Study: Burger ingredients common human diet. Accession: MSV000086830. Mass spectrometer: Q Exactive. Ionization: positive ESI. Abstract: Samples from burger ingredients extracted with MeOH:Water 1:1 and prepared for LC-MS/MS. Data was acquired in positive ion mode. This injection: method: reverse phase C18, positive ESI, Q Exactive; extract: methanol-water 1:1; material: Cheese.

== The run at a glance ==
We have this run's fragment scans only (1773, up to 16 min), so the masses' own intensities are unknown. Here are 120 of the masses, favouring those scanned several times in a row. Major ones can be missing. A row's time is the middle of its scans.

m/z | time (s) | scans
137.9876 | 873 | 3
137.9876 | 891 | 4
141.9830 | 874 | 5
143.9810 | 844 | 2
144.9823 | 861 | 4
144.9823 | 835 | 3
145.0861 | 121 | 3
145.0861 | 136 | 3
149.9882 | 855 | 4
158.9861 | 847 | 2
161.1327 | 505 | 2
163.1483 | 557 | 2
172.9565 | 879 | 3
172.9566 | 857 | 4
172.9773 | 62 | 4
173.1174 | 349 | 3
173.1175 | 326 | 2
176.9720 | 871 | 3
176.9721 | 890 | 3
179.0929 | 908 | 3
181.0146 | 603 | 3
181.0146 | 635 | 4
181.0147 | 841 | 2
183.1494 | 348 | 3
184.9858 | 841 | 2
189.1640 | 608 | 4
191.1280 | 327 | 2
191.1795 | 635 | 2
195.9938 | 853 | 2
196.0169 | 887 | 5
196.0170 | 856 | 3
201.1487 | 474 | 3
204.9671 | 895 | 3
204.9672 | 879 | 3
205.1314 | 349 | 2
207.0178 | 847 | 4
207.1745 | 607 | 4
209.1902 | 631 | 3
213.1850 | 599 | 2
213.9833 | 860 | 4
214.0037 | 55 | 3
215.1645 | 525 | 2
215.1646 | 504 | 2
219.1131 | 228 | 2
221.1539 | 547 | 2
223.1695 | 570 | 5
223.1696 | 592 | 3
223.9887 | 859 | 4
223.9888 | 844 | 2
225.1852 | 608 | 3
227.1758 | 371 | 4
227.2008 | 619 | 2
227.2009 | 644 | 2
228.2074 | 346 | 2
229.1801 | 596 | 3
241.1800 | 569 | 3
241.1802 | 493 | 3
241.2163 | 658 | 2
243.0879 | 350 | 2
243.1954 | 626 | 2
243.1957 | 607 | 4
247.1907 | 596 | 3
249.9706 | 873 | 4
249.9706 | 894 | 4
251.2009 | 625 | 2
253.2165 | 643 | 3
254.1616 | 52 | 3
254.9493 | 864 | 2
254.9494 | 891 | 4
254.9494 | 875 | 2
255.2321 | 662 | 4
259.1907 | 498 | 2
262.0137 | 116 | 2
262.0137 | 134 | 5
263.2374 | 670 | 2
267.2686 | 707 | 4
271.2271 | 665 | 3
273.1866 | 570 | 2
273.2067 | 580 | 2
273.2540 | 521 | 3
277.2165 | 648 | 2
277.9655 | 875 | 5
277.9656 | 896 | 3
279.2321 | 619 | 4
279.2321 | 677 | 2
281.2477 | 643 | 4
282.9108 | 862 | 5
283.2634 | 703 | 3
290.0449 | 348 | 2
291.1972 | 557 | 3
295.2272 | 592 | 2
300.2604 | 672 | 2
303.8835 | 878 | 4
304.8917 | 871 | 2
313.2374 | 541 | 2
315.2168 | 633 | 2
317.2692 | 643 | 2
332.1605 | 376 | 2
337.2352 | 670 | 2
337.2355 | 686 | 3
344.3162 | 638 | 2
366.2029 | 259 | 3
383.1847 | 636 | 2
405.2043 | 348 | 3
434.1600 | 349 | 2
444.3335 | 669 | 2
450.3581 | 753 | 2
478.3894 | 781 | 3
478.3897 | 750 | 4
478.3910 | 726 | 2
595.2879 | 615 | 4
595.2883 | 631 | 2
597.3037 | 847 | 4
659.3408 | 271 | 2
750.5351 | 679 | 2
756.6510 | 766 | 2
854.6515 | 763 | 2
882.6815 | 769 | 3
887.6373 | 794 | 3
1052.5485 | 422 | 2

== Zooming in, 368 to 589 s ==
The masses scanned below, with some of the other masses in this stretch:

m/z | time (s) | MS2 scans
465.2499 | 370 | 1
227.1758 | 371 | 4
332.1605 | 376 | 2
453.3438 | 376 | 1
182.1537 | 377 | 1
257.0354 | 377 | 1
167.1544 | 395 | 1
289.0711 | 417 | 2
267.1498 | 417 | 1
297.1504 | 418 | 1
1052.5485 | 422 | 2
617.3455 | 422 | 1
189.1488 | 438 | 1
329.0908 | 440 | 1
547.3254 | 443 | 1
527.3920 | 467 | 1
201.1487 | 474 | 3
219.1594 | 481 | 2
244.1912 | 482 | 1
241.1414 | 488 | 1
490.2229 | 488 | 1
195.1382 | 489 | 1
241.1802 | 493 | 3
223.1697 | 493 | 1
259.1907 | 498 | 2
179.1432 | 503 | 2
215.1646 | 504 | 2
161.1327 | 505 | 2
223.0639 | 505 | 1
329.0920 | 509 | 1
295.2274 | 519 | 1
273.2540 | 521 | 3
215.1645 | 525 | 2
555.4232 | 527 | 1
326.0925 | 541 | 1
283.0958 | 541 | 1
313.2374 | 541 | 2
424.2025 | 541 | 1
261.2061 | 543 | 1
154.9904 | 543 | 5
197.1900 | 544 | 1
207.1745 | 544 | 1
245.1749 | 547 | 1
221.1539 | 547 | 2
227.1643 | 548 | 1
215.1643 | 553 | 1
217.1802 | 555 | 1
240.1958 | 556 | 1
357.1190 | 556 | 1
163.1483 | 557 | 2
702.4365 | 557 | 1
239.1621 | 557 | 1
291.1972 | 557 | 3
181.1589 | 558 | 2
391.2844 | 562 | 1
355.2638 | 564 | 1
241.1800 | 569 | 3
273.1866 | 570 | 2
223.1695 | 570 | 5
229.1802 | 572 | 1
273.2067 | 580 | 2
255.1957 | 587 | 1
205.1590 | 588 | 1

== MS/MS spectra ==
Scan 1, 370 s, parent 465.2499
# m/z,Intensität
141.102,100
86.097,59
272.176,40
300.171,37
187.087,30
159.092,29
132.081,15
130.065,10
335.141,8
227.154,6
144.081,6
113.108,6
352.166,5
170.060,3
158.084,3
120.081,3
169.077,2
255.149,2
[M+H]+ of C26H32N4O4; a weak lead is CCC(C)C(N)C(=O)NC(Cc1c[nH]c2ccccc12)C(=O)NC(Cc1ccccc1)C(=O)O or something close to it. Likely class: Polypeptides.
Fragment ions:
352.166: C20H22N3O3+ (C6H11NO lost)
300.171: C17H22N3O2+ (C9H11NO2 lost)
272.176: C16H22N3O+ (C10H11NO3 lost)
227.154: C15H19N2+
187.087: C11H11N2O+
159.092: C10H11N2+
144.081: C10H10N+
141.102: C7H13N2O+
132.081: C9H10N+
130.065: C9H8N+
113.108: C6H13N2+
86.097: C5H12N+

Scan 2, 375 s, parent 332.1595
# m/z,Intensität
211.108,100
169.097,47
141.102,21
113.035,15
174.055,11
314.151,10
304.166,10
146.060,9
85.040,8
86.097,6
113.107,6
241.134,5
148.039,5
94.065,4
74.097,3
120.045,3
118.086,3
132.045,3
Ion formula probably C17H22N3O4+.
Fragment ions:
314.151: C17H20N3O3+ (H2O lost)
304.166: C16H22N3O3+ (CO lost)
241.134: C15H17N2O+ (C2H5NO3 lost)
211.108: C10H15N2O3+ (C7H7NO lost)
174.055: C10H8NO2+ (C7H14N2O2 lost)
169.097: C8H13N2O2+ (C9H9NO2 lost)
148.039: C8H6NO2+ (C9H16N2O2 lost)
146.060: C9H8NO+ (C8H14N2O3 lost)
141.102: C7H13N2O+ (C10H9NO3 lost)
113.107: C6H13N2+
113.035: C4H5N2O2+
86.097: C5H12N+
85.040: C3H5N2O+

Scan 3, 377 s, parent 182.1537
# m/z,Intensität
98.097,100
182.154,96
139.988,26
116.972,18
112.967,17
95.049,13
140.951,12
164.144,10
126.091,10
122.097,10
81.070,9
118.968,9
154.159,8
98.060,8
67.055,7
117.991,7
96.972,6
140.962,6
Ion formula probably C11H20NO+. May be an in-source fragment.
Fragment ions:
182.154: C11H20NO+ precursor
164.144: C11H18N+ (H2O lost)
154.159: C10H20N+ (CO lost)
126.091: C7H12NO+ (C4H8 lost)
122.097: C8H12N+ (C3H8O lost)
98.097: C6H12N+ (C5H8O lost)
98.060: C5H8NO+ (C6H12 lost)
95.049: C6H7O+ (C5H13N lost)
81.070: C6H9+ (C5H11NO lost)
67.055: C5H7+ (C6H13NO lost)

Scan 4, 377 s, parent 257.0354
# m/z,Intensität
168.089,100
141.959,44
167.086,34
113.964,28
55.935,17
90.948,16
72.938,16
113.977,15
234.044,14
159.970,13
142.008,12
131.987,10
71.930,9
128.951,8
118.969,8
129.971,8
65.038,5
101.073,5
Reads as inorganic or metal-containing ion.

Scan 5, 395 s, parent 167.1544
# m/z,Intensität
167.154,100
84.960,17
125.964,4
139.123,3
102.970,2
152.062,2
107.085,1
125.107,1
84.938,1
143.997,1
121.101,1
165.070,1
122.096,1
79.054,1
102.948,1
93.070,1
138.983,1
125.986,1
Ion formula probably C10H19N2+. This spectrum alone may not be enough to confirm it.

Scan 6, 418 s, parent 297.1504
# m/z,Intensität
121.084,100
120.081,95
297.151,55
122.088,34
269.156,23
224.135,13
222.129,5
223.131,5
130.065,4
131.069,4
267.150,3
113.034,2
Neutral losses: CO to 269.156.

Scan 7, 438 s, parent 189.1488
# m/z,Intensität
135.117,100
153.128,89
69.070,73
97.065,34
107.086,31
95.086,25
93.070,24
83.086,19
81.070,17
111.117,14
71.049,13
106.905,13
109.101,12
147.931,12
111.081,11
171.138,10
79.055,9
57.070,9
Likely formula C10H20O3 ([M+H]+, ion C10H21O3+).
Fragment ions:
171.138: C10H19O2+ (H2O lost)
153.128: C10H17O+ (2 H2O lost)
135.117: C10H15+ (3 H2O lost)
111.117: C8H15+ (C2H6O3 lost)
111.081: C7H11O+
109.101: C8H13+
107.086: C8H11+
97.065: C6H9O+
95.086: C7H11+
93.070: C7H9+
83.086: C6H11+ (C4H10O3 lost)
81.070: C6H9+
79.055: C6H7+
71.049: C4H7O+ (C6H14O2 lost)
69.070: C5H9+ (C5H12O3 lost)
57.070: C4H9+ (C6H12O3 lost)
Chance of each structure for C10H20O3 [M+H]+:
10-Hydroxydecanoic acid, O=C(O)CCCCCCCCCO 0.06
3-Hydroxydecanoic acid, CCCCCCCC(O)CC(=O)O 0.05
not listed 0.89

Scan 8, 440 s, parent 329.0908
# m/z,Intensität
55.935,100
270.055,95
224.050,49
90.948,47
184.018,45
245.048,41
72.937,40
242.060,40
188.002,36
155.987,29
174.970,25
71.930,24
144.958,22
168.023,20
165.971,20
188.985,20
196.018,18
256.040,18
Probably not a sample metabolite as such: iron adduct ion, FeC11H21N4O4+.

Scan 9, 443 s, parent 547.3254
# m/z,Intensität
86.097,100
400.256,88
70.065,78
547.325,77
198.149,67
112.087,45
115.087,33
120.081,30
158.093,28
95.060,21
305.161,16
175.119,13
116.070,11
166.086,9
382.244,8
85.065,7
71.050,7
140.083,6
Small ions: 158.093 C6H12N3O2+, 140.083 C6H10N3O+, 120.081 C8H10N+, 116.070 C5H10NO2+, 115.087 C5H11N2O+, 112.087 C5H10N3+, 95.060 C5H7N2+, 86.097 C5H12N+, 85.065 C5H9O+, 70.065 C4H8N+.

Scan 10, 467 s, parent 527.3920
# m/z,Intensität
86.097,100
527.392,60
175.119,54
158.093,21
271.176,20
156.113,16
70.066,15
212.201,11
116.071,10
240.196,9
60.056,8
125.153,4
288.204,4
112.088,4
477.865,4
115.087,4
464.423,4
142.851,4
Small ions: 158.093 C6H12N3O2+, 156.113 C7H14N3O+, 116.071 C5H10NO2+, 86.097 C5H12N+, 70.066 C4H8N+. Formula candidates: C26H51N6O5+ 0.18.

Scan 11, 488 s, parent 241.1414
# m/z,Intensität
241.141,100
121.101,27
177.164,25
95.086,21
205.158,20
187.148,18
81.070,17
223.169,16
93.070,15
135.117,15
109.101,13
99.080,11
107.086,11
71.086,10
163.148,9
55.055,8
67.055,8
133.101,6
Probably MG 8:0, C11H22O4, as [M+Na]+. Another ion of the same compound would help confirm this.
Fragment ions:
241.141: C11H22NaO4+ precursor
135.117: C10H15+
133.101: C10H13+
121.101: C9H13+
109.101: C8H13+
107.086: C8H11+
99.080: C6H11O+ (C5H11NaO3 lost)
95.086: C7H11+
93.070: C7H9+
81.070: C6H9+
71.086: C5H11+ (C6H11NaO4 lost)
67.055: C5H7+
55.055: C4H7+ (C7H15NaO4 lost)

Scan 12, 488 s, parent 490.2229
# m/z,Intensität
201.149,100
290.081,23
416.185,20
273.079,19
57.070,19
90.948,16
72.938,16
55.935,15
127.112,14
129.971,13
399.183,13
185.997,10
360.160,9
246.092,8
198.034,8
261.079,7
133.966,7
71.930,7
Formula candidates: C29H32NO6+ 0.71. If C29H32NO6+: fragments: 416.185 C26H26NO4+, 360.160 C23H22NO3+, 290.081 C18H12NO3+, 246.092 C17H12NO+, 201.149 C11H21O3+, 127.112 C8H15O+, 57.070 C4H9+.

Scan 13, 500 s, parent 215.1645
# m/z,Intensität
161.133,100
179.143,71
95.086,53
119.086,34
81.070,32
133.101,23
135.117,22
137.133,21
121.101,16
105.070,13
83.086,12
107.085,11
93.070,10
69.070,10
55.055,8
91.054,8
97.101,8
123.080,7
Likely formula C12H22O3 ([M+H]+, ion C12H23O3+).
Fragment ions:
179.143: C12H19O+ (2 H2O lost)
161.133: C12H17+ (3 H2O lost)
137.133: C10H17+ (C2H6O3 lost)
135.117: C10H15+
133.101: C10H13+
121.101: C9H13+
119.086: C9H11+
107.085: C8H11+
105.070: C8H9+
97.101: C7H13+ (C5H10O3 lost)
95.086: C7H11+ (C5H12O3 lost)
93.070: C7H9+
91.054: C7H7+
83.086: C6H11+ (C6H12O3 lost)
81.070: C6H9+ (C6H14O3 lost)
69.070: C5H9+ (C7H14O3 lost)
55.055: C4H7+ (C8H16O3 lost)

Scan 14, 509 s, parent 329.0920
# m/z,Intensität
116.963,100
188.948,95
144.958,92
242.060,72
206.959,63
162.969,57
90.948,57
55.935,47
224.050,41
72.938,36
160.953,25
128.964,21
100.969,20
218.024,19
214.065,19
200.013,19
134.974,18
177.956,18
Probably not a sample metabolite as such: iron adduct ion, FeC13H23NO5+.

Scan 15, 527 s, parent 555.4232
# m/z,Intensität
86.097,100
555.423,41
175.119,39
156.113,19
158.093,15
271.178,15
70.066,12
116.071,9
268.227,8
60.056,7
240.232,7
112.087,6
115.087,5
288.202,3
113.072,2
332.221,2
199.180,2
Small ions: 158.093 C6H12N3O2+, 156.113 C7H14N3O+, 116.071 C5H10NO2+, 115.087 C5H11N2O+, 112.087 C5H10N3+, 86.097 C5H12N+, 70.066 C4H8N+.

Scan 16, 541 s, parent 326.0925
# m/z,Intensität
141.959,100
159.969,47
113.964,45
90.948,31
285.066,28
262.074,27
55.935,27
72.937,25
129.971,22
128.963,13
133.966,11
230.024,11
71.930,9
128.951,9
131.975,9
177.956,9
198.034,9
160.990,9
Probably not a sample metabolite as such: iron adduct ion, FeC13H22N2O4+.

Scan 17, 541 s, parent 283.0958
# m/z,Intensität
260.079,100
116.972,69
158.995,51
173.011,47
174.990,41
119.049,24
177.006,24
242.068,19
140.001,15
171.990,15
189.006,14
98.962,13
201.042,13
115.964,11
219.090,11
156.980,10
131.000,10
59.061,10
Small ions: 59.061 C2H7N2+.

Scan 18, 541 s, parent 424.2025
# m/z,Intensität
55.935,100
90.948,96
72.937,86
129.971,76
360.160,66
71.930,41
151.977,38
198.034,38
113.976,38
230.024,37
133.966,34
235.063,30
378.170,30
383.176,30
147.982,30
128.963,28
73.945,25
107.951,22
Probably not a sample metabolite as such: iron adduct ion, FeC17H39N3O3Cl+.

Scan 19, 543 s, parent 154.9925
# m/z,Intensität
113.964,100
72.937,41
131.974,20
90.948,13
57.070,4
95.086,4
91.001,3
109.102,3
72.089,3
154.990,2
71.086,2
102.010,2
Reads as inorganic or metal-containing ion.

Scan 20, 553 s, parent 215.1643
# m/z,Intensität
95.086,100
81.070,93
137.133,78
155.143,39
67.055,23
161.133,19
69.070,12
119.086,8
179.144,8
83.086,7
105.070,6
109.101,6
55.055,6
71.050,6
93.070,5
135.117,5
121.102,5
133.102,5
Likely formula C12H22O3 ([M+H]+, ion C12H23O3+).
Fragment ions:
179.144: C12H19O+ (2 H2O lost)
161.133: C12H17+ (3 H2O lost)
155.143: C10H19O+ (C2H4O2 lost)
137.133: C10H17+ (C2H6O3 lost)
135.117: C10H15+
133.102: C10H13+
121.102: C9H13+
119.086: C9H11+
109.101: C8H13+ (C4H10O3 lost)
105.070: C8H9+
95.086: C7H11+ (C5H12O3 lost)
93.070: C7H9+
83.086: C6H11+ (C6H12O3 lost)
81.070: C6H9+ (C6H14O3 lost)
71.050: C4H7O+ (C8H16O2 lost)
69.070: C5H9+ (C7H14O3 lost)
67.055: C5H7+ (C7H16O3 lost)
55.055: C4H7+ (C8H16O3 lost)

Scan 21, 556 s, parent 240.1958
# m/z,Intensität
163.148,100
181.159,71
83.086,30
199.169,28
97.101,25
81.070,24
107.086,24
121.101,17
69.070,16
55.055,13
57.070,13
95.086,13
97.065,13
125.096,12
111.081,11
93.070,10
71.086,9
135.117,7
Ion formula probably C14H26NO2+.
Fragment ions:
199.169: C12H23O2+ (C2H3N lost)
181.159: C12H21O+ (C2H5NO lost)
163.148: C12H19+ (C2H7NO2 lost)
135.117: C10H15+ (C4H11NO2 lost)
125.096: C8H13O+ (C6H13NO lost)
121.101: C9H13+ (C5H13NO2 lost)
111.081: C7H11O+ (C7H15NO lost)
107.086: C8H11+ (C6H15NO2 lost)
97.101: C7H13+ (C7H13NO2 lost)
97.065: C6H9O+ (C8H17NO lost)
95.086: C7H11+ (C7H15NO2 lost)
93.070: C7H9+ (C7H17NO2 lost)
83.086: C6H11+ (C8H15NO2 lost)
81.070: C6H9+ (C8H17NO2 lost)
71.086: C5H11+ (C9H15NO2 lost)
69.070: C5H9+ (C9H17NO2 lost)
57.070: C4H9+ (C10H17NO2 lost)
55.055: C4H7+ (C10H19NO2 lost)

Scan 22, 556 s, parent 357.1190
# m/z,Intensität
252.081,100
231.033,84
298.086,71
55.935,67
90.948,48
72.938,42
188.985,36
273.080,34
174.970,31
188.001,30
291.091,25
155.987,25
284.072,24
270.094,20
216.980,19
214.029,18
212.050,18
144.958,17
Probably not a sample metabolite as such: iron adduct ion, FeC11H26N4O4Na+.

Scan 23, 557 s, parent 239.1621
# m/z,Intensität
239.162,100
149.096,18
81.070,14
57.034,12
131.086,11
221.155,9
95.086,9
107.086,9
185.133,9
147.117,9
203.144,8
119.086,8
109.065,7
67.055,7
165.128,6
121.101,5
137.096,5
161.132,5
Likely formula C12H24O3 ([M+Na]+, ion C12H24NaO3+). Another ion of the same compound would help confirm this.
Fragment ions:
239.162: C12H24NaO3+ precursor
165.128: C11H17O+
161.132: C12H17+
147.117: C11H15+
137.096: C9H13O+
121.101: C9H13+
119.086: C9H11+
109.065: C7H9O+
107.086: C8H11+
95.086: C7H11+
81.070: C6H9+
67.055: C5H7+
57.034: C3H5O+ (C9H19NaO2 lost)

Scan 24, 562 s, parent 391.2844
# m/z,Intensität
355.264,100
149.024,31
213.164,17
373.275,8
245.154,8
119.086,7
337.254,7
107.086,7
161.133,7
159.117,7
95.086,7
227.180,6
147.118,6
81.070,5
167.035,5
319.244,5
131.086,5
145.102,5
[M+H]+ of C24H38O4; probably 12-Ketolithocholic acid, CC(CCC(=O)O)C1CCC2C3CCC4CC(O)CCC4(C)C3CC(=O)C12C or a near isomer.
Fragment ions:
373.275: C24H37O3+ (H2O lost)
355.264: C24H35O2+ (2 H2O lost)
245.154: C16H21O2+ (C8H18O2 lost)
227.180: C17H23+ (C7H16O4 lost)
213.164: C16H21+ (C8H18O4 lost)
167.035: C8H7O4+
161.133: C12H17+
159.117: C12H15+
149.024: C8H5O3+
147.118: C11H15+
145.102: C11H13+
131.086: C10H11+
119.086: C9H11+
107.086: C8H11+
95.086: C7H11+
81.070: C6H9+
Chance of each structure for C24H38O4 [M+H]+:
12-Ketolithocholic acid, CC(CCC(=O)O)C1CCC2C3CCC4CC(O)CCC4(C)C3CC(=O)C12C 0.28
3beta-Hydroxy-11-oxo-5beta-cholan-24-oic Acid, CC(CCC(=O)O)C1CCC2C3CCC4CC(O)CCC4(C)C3C(=O)CC12C 0.12
3alpha,7beta-Dihydroxy-5beta-chol-22-en-24-oic Acid, CC(C=CC(=O)O)C1CCC2C3C(O)CC4CC(O)CCC4(C)C3CCC12C 0.06
7beta-Hydroxy-12-oxo-5beta-cholan-24-oic Acid, CC(CCC(=O)O)C1CCC2C3C(O)CC4CCCCC4(C)C3CC(=O)C12C 0.05
not listed 0.49

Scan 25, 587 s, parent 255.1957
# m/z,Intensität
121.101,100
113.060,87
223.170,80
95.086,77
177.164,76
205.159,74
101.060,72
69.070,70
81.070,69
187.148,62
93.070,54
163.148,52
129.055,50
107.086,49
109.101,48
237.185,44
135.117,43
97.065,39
[M+H-H2O]+ of C15H28O4; a weak lead is 14-methoxy-14-oxotetradecanoic acid, COC(=O)CCCCCCCCCCCCC(=O)O or something close to it.
Fragment ions:
237.185: C15H25O2+ (H2O lost)
223.170: C14H23O2+ (CH4O lost)
205.159: C14H21O+
187.148: C14H19+
177.164: C13H21+ (C2H6O3 lost)
163.148: C12H19+ (C3H8O3 lost)
135.117: C10H15+ (C5H12O3 lost)
129.055: C6H9O3+ (C9H18 lost)
121.101: C9H13+ (C6H14O3 lost)
113.060: C6H9O2+ (C9H18O lost)
109.101: C8H13+ (C7H14O3 lost)
107.086: C8H11+ (C7H16O3 lost)
101.060: C5H9O2+ (C10H18O lost)
97.065: C6H9O+ (C9H18O2 lost)
95.086: C7H11+ (C8H16O3 lost)
93.070: C7H9+ (C8H18O3 lost)
81.070: C6H9+ (C9H18O3 lost)
69.070: C5H9+ (C10H18O3 lost)
Chance of each structure for C15H28O4 [M+H-H2O]+:
14-methoxy-14-oxotetradecanoic acid, COC(=O)CCCCCCCCCCCCC(=O)O 0.37
not listed 0.63

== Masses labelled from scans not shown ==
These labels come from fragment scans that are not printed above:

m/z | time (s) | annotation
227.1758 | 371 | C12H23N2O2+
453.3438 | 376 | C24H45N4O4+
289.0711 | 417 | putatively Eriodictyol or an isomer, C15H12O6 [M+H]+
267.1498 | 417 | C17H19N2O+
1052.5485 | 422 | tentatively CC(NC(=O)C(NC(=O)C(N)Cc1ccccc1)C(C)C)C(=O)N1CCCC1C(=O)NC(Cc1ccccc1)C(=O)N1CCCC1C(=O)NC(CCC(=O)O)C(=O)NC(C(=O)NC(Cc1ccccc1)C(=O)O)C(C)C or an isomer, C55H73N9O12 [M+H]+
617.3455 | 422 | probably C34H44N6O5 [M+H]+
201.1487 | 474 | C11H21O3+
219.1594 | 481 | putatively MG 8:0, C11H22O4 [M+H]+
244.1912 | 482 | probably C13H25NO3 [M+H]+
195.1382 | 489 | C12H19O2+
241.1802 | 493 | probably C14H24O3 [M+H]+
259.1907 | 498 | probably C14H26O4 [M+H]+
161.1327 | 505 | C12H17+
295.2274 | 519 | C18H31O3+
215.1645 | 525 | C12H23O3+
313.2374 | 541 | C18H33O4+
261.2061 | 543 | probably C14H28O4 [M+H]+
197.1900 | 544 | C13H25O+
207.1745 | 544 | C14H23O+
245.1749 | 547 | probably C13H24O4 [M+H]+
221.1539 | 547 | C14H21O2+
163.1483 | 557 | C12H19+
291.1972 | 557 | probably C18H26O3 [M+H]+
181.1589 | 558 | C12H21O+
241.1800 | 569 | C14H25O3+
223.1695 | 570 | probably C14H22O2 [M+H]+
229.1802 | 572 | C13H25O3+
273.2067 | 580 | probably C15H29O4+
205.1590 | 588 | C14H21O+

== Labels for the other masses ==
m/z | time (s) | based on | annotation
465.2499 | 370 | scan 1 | tentatively CCC(C)C(N)C(=O)NC(Cc1c[nH]c2ccccc12)C(=O)NC(Cc1ccccc1)C(=O)O or an isomer, C26H32N4O4 [M+H]+
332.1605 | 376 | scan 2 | tentatively C17H22N3O4+
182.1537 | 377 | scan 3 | tentatively C11H20NO+
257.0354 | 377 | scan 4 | probably an inorganic or metal-containing ion
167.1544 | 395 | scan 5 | tentatively C10H19N2+
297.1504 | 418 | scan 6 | unknown
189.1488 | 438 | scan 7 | probably C10H20O3 [M+H]+
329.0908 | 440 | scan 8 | probably an iron adduct ion
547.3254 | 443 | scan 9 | unknown
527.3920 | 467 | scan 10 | unknown
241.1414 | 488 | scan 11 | likely MG 8:0, C11H22O4 [M+Na]+
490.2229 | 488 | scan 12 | unknown
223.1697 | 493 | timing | probably [M+H-H2O]+ of the molecule that gives 241.1802 (C14H24O3)
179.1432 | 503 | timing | probably [M+H-2H2O]+ of the molecule that gives 215.1646 (C12H22O3)
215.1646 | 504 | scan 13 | probably C12H22O3 [M+H]+
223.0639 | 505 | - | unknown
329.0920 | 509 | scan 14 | probably an iron adduct ion
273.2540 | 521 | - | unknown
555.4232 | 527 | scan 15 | unknown
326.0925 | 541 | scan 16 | probably an iron adduct ion
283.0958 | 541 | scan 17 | unknown
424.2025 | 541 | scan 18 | probably an iron adduct ion
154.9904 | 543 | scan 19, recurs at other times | probably an inorganic or metal-containing ion (perhaps background, or a peak's tail)
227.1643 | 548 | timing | probably [M+H-H2O]+ of the molecule that gives 245.1749 (C13H24O4)
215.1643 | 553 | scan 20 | probably C12H22O3 [M+H]+
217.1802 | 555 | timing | probably [M+H]+ of the molecule that gives 239.1621 (C12H24O3)
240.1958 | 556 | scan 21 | tentatively C14H26NO2+
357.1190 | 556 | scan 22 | probably an iron adduct ion
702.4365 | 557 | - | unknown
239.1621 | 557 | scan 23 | probably C12H24O3 [M+Na]+
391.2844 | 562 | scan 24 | likely 12-Ketolithocholic acid or an isomer, C24H38O4 [M+H]+
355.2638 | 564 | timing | probably [M+H-2H2O]+ of the molecule that gives 391.2844 (likely 12-Ketolithocholic acid or an isomer)
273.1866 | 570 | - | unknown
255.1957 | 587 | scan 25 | tentatively 14-methoxy-14-oxotetradecanoic acid or an isomer, C15H28O4 [M+H-H2O]+

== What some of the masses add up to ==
- At 493 s, 2 masses probably come from one molecule, C14H24O3: 241.1802 [M+H]+ and 223.1697 [M+H-H2O]+.
- At 504 s, 2 masses probably come from one molecule, C12H22O3: 215.1646 [M+H]+ and 179.1432 [M+H-2H2O]+.
- At 547 s, 2 masses probably come from one molecule, C13H24O4: 245.1749 [M+H]+ and 227.1643 [M+H-H2O]+.
- At 557 s, 2 masses probably come from one molecule, C12H24O3: 239.1621 [M+Na]+ and 217.1802 [M+H]+.
- At 562 s, 2 masses probably come from one molecule, likely 12-Ketolithocholic acid or an isomer (C24H38O4): 391.2844 [M+H]+ and 355.2638 [M+H-2H2O]+.